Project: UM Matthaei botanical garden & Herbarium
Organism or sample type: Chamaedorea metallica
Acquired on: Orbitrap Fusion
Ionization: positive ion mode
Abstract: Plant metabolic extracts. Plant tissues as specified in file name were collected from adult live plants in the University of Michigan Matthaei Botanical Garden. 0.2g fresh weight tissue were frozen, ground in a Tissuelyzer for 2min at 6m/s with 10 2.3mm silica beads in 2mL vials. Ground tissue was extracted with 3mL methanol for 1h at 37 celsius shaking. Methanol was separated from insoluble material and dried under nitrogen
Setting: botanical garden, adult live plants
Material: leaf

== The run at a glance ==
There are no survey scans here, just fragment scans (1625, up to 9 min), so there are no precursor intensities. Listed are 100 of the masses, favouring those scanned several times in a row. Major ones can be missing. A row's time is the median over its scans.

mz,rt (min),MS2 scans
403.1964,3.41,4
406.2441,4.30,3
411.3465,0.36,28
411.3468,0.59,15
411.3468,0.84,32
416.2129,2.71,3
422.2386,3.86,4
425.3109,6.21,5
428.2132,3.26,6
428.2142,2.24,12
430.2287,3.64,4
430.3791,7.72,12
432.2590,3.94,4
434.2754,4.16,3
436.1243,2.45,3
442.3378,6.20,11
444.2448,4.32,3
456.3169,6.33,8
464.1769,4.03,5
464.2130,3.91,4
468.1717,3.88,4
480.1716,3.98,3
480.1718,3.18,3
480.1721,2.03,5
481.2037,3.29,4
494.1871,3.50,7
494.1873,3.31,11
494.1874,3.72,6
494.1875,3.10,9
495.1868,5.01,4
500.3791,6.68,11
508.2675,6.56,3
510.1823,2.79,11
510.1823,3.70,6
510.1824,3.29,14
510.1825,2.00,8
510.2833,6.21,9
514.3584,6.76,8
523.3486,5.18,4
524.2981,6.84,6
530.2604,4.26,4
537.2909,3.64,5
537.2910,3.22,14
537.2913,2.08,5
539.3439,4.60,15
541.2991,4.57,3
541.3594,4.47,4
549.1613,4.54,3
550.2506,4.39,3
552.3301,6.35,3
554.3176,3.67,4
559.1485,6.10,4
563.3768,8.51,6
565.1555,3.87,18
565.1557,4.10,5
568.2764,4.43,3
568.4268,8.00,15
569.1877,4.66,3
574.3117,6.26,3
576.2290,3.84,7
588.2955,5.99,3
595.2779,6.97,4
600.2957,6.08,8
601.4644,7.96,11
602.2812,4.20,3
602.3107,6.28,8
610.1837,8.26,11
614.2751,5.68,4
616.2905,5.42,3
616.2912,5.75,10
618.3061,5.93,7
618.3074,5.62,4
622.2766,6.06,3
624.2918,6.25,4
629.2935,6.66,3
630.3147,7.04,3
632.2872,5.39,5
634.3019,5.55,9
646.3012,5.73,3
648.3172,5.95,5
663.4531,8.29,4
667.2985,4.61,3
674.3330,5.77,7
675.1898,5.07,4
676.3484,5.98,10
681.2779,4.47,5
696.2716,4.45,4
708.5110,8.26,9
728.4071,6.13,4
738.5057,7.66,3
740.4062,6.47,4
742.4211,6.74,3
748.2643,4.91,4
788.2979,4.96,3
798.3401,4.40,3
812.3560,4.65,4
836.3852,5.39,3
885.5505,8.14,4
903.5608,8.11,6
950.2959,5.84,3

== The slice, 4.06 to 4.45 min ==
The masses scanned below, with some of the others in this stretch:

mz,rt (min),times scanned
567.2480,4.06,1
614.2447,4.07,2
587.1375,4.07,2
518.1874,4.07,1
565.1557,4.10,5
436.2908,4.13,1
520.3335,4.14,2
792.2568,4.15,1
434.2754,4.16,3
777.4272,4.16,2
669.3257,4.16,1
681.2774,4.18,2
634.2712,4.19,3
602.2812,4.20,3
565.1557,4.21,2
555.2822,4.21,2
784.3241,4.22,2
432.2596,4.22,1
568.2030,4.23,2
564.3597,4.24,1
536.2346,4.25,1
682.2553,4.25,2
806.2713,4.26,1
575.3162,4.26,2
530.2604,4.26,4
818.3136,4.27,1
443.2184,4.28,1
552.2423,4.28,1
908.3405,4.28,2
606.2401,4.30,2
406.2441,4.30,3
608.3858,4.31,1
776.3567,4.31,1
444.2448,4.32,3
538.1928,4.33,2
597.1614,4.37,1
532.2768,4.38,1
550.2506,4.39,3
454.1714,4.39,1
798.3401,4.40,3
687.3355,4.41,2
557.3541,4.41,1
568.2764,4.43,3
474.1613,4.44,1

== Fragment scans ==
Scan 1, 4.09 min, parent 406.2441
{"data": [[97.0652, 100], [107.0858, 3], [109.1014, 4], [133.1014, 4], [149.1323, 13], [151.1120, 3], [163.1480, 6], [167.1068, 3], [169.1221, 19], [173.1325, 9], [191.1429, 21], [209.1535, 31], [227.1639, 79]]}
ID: C19H36NO8+; most likely C19H32O8 as [M+NH4]+. No structure assigned. (p = 0.98)

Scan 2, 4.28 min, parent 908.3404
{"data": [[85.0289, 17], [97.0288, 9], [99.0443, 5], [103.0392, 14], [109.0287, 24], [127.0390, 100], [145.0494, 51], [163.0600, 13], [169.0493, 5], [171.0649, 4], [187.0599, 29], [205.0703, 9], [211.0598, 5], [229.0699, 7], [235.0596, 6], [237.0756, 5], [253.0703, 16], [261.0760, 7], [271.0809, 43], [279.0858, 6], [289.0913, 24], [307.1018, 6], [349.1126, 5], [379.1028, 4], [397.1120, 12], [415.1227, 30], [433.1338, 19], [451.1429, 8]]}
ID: C39H58NO23+; most likely C39H54O23 as [M+NH4]+. No structure assigned. (p = 0.83)

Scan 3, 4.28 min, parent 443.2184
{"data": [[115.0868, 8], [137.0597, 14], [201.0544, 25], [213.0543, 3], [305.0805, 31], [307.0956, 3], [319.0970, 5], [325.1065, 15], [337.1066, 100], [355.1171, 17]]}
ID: Ion formula probably C24H31N2O6+. Some main peaks are unassigned, so the spectrum may be mixed.

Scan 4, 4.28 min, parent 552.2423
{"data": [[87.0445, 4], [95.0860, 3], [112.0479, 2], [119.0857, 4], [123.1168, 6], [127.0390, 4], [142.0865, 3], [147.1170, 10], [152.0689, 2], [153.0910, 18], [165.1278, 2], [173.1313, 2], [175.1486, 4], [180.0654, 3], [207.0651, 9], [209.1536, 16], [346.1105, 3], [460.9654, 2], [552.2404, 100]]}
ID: Ranked ion formulas (unconfirmed): C25H39NNaO11+, score 0.31. Fragments with one fitting formula: 147.1170 C11H15+, 123.1168 C9H15+, 119.0857 C9H11+, 95.0860 C7H11+, 87.0445 C4H7O2+.

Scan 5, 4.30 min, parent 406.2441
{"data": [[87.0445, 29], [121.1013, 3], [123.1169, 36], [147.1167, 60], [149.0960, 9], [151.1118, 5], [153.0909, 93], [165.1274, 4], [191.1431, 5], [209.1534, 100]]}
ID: Fragments: 209.1534 C13H21O2+, 153.0909 C9H13O2+, 147.1167 C11H15+, 123.1169 C9H15+. C19H36NO8+; most likely C19H32O8 as [M+NH4]+. No structure assigned. (p = 0.99)

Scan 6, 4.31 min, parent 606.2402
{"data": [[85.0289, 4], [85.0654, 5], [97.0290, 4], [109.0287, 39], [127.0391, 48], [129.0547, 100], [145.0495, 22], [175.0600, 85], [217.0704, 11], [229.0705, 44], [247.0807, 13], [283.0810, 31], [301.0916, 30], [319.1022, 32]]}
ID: Ion formula probably C26H40NO15+. A better scan would help confirm this. (p = 0.70)

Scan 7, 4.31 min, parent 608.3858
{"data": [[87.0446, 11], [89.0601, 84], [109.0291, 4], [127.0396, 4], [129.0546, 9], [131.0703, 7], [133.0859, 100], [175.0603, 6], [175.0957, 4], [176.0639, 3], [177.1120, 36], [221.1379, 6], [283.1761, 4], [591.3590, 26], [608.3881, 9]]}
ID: [M+NH4]+ of C26H54O14. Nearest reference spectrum HO-PEG13-OH, OCCOCCOCCOCCOCCOCCOCCOCCOCCOCCOCCOCCOCCO; the fit is partial, so an isomer is as likely.

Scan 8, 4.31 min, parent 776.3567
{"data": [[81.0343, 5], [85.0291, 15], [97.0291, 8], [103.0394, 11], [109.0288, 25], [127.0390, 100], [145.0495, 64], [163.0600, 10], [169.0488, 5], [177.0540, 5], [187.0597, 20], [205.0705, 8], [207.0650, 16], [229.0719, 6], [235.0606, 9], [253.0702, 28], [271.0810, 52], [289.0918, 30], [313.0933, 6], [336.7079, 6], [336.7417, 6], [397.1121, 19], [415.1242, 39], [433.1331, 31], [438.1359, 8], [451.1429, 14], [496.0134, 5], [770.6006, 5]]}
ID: Fragments with one fitting formula: 109.0288 C6H5O2+, 103.0394 C4H7O3+, 97.0291 C5H5O2+, 85.0291 C4H5O2+, 81.0343 C5H5O+.

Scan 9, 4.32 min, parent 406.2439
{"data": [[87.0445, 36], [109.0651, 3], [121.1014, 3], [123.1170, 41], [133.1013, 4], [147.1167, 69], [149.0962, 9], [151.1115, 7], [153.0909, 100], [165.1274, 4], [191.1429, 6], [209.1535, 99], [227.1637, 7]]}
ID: C19H36NO8+; most likely C19H32O8 as [M+NH4]+. No structure assigned. (p = 0.99)

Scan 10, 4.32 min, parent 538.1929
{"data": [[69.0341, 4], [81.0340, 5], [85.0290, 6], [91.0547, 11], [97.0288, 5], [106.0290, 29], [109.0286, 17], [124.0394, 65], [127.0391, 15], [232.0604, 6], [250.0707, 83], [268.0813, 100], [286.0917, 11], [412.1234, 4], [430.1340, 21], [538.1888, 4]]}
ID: C25H32NO12+; most likely C25H31NO12 as [M+H]+. No structure assigned. (p = 0.99). Likely class: Organooxygen compounds.
Candidates for C25H31NO12 [M+H]+, with the chance of each: O=C(OCC1OC(OCC2OC(OCc3ccccc3)C(O)C(O)C2O)C(O)C(O)C1O)c1cccnc1 (in silico), p=0.18; not listed, p=0.82

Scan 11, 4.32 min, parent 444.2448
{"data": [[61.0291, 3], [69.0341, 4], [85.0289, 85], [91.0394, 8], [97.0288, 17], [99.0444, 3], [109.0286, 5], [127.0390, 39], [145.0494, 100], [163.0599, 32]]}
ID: Assigned ions: 163.0599 C6H11O5+, 145.0494 C6H9O4+, 109.0286 C6H5O2+, 97.0288 C5H5O2+, 91.0394 C3H7O3+, 85.0289 C4H5O2+. C18H38NO11+; most likely C18H34O11 as [M+NH4]+. No structure assigned. (p = 0.98). Likely class: Fatty Acyls.
Candidates for C18H34O11 [M+NH4]+, with the chance of each: CCCCCCOC1OC(CO)C(OC2OC(CO)C(O)C(O)C2O)C(O)C1O, p=0.25; CCCCCCOC1OC(COC2OC(CO)C(O)C(O)C2O)C(O)C(O)C1O, p=0.04; not listed, p=0.71

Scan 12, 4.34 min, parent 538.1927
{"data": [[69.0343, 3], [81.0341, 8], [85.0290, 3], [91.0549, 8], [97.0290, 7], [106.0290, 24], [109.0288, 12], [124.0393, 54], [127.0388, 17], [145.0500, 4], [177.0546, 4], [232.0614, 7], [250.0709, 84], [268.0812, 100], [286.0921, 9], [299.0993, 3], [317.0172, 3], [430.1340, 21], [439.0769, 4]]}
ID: Peaks explained: 268.0812 C12H14NO6+, 250.0709 C12H12NO5+, 124.0393 C6H6NO2+. C25H32NO12+; most likely C25H31NO12 as [M+H]+. No structure assigned. (p = 0.99). Likely class: Organooxygen compounds.
Candidates for C25H31NO12 [M+H]+, with the chance of each: O=C(OCC1OC(OCC2OC(OCc3ccccc3)C(O)C(O)C2O)C(O)C(O)C1O)c1cccnc1 (in silico), p=0.18; not listed, p=0.82

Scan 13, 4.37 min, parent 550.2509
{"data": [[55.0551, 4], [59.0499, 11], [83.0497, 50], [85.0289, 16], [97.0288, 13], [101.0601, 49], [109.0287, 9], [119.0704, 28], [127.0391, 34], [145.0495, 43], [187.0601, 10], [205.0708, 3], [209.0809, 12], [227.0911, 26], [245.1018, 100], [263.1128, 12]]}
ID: Fragments: 245.1018 C11H17O6+, 101.0601 C5H9O2+, 83.0497 C5H7O+. C24H40NO13+; most likely C24H36O13 as [M+NH4]+. No structure assigned. (p = 0.99)

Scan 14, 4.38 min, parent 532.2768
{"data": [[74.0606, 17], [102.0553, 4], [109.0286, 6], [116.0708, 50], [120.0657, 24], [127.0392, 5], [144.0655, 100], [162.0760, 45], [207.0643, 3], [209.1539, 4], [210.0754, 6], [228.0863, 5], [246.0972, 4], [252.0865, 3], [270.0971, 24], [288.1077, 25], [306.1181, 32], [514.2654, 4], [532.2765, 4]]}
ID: Composition C25H42NO11+; not identified further. (p = 0.95)

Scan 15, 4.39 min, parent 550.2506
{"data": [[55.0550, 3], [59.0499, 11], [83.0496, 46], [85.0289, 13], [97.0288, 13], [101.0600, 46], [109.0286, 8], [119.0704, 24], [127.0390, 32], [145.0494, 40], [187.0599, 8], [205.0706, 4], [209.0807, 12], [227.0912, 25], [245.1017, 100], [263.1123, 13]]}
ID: Fragment formulas: 245.1017 C11H17O6+, 101.0600 C5H9O2+, 83.0496 C5H7O+. C24H40NO13+; most likely C24H36O13 as [M+NH4]+. No structure assigned. (p = 0.99)

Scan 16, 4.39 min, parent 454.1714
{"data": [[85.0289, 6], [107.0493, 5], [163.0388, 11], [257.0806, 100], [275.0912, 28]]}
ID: C21H28NO10+; most likely C21H24O10 as [M+NH4]+. No structure assigned. (p = 0.99) Likely class: Stilbenes.

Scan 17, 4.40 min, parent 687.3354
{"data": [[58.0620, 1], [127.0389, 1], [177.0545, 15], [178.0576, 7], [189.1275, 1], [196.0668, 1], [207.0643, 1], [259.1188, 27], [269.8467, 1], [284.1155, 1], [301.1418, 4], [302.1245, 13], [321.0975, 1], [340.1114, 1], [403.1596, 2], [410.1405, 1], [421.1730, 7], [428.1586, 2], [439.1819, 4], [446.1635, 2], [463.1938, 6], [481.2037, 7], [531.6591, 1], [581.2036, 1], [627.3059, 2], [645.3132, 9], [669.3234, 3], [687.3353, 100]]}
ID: Not annotated.

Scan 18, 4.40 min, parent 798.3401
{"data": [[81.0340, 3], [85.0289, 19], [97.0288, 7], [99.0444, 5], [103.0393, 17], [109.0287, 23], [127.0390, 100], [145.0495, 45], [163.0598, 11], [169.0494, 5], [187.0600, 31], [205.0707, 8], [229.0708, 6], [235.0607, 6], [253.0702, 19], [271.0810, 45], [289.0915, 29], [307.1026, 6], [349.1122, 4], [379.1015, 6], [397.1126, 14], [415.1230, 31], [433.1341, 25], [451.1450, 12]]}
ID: Fragments with one fitting formula: 109.0287 C6H5O2+, 103.0393 C4H7O3+, 97.0288 C5H5O2+, 85.0289 C4H5O2+.

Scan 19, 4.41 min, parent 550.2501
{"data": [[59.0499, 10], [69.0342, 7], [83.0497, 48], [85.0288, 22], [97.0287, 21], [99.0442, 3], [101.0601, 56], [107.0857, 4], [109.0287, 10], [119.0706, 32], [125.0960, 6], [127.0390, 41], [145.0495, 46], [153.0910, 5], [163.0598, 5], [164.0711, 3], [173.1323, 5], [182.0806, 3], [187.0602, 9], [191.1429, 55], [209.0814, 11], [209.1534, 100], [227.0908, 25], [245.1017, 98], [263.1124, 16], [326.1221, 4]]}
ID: Peaks explained: 245.1017 C11H17O6+, 209.1534 C13H21O2+, 191.1429 C13H19O+, 145.0495 C6H9O4+, 101.0601 C5H9O2+, 83.0497 C5H7O+. C24H40NO13+; most likely C24H36O13 as [M+NH4]+. No structure assigned. (p = 0.98)

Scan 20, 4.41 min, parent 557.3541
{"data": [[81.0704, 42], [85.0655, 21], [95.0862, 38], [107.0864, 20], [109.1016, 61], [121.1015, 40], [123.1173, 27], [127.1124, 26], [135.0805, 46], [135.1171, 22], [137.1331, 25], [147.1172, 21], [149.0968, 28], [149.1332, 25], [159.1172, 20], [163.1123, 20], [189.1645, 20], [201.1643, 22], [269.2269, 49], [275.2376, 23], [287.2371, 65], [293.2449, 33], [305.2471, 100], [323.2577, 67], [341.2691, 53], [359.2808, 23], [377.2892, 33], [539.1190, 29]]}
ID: Ranked ion formulas (unconfirmed): C27H49N4O8+, score 0.08. Losses from the precursor: C6H12O6 to 377.2892. Fragments with one fitting formula: 149.0968 C10H13O+, 121.1015 C9H13+, 109.1016 C8H13+, 95.0862 C7H11+, 81.0704 C6H9+.

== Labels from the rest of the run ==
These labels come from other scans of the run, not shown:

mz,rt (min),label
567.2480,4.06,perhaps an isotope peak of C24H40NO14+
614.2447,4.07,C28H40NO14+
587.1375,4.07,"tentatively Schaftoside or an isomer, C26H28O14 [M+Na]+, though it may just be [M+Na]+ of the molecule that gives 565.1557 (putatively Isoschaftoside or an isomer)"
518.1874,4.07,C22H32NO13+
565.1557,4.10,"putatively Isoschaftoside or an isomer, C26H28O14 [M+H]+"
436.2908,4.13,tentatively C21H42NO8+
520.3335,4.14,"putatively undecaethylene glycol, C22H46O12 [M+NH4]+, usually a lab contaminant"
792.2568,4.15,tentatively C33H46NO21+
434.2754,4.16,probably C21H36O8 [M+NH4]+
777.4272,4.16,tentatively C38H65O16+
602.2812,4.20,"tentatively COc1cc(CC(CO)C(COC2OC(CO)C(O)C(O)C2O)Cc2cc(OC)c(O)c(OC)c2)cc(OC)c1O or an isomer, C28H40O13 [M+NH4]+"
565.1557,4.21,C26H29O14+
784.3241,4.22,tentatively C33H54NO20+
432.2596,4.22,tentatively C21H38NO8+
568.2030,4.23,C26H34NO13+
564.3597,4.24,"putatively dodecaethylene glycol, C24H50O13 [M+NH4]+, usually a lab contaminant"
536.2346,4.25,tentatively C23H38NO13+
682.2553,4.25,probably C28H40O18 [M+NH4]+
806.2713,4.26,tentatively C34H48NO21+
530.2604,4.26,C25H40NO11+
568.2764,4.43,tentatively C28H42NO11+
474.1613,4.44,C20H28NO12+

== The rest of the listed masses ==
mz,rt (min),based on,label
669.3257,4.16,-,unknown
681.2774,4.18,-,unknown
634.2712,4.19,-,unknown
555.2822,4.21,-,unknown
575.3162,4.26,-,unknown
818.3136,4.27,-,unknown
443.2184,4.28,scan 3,tentatively C24H31N2O6+ (the spectrum may be mixed)
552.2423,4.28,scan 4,unknown
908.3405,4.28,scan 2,probably C39H54O23 [M+NH4]+
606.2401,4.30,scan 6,tentatively C26H40NO15+
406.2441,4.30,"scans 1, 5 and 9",probably C19H32O8 [M+NH4]+
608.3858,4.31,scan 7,"tentatively HO-PEG13-OH or an isomer, C26H54O14 [M+NH4]+, usually a lab contaminant"
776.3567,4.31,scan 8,unknown
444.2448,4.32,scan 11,probably C18H34O11 [M+NH4]+
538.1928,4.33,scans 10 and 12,probably C25H31NO12 [M+H]+
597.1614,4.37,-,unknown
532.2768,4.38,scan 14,C25H42NO11+
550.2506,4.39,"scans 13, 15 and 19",probably C24H36O13 [M+NH4]+
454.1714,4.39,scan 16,probably C21H24O10 [M+NH4]+
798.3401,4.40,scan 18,unknown
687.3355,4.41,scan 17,unknown
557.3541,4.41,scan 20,unknown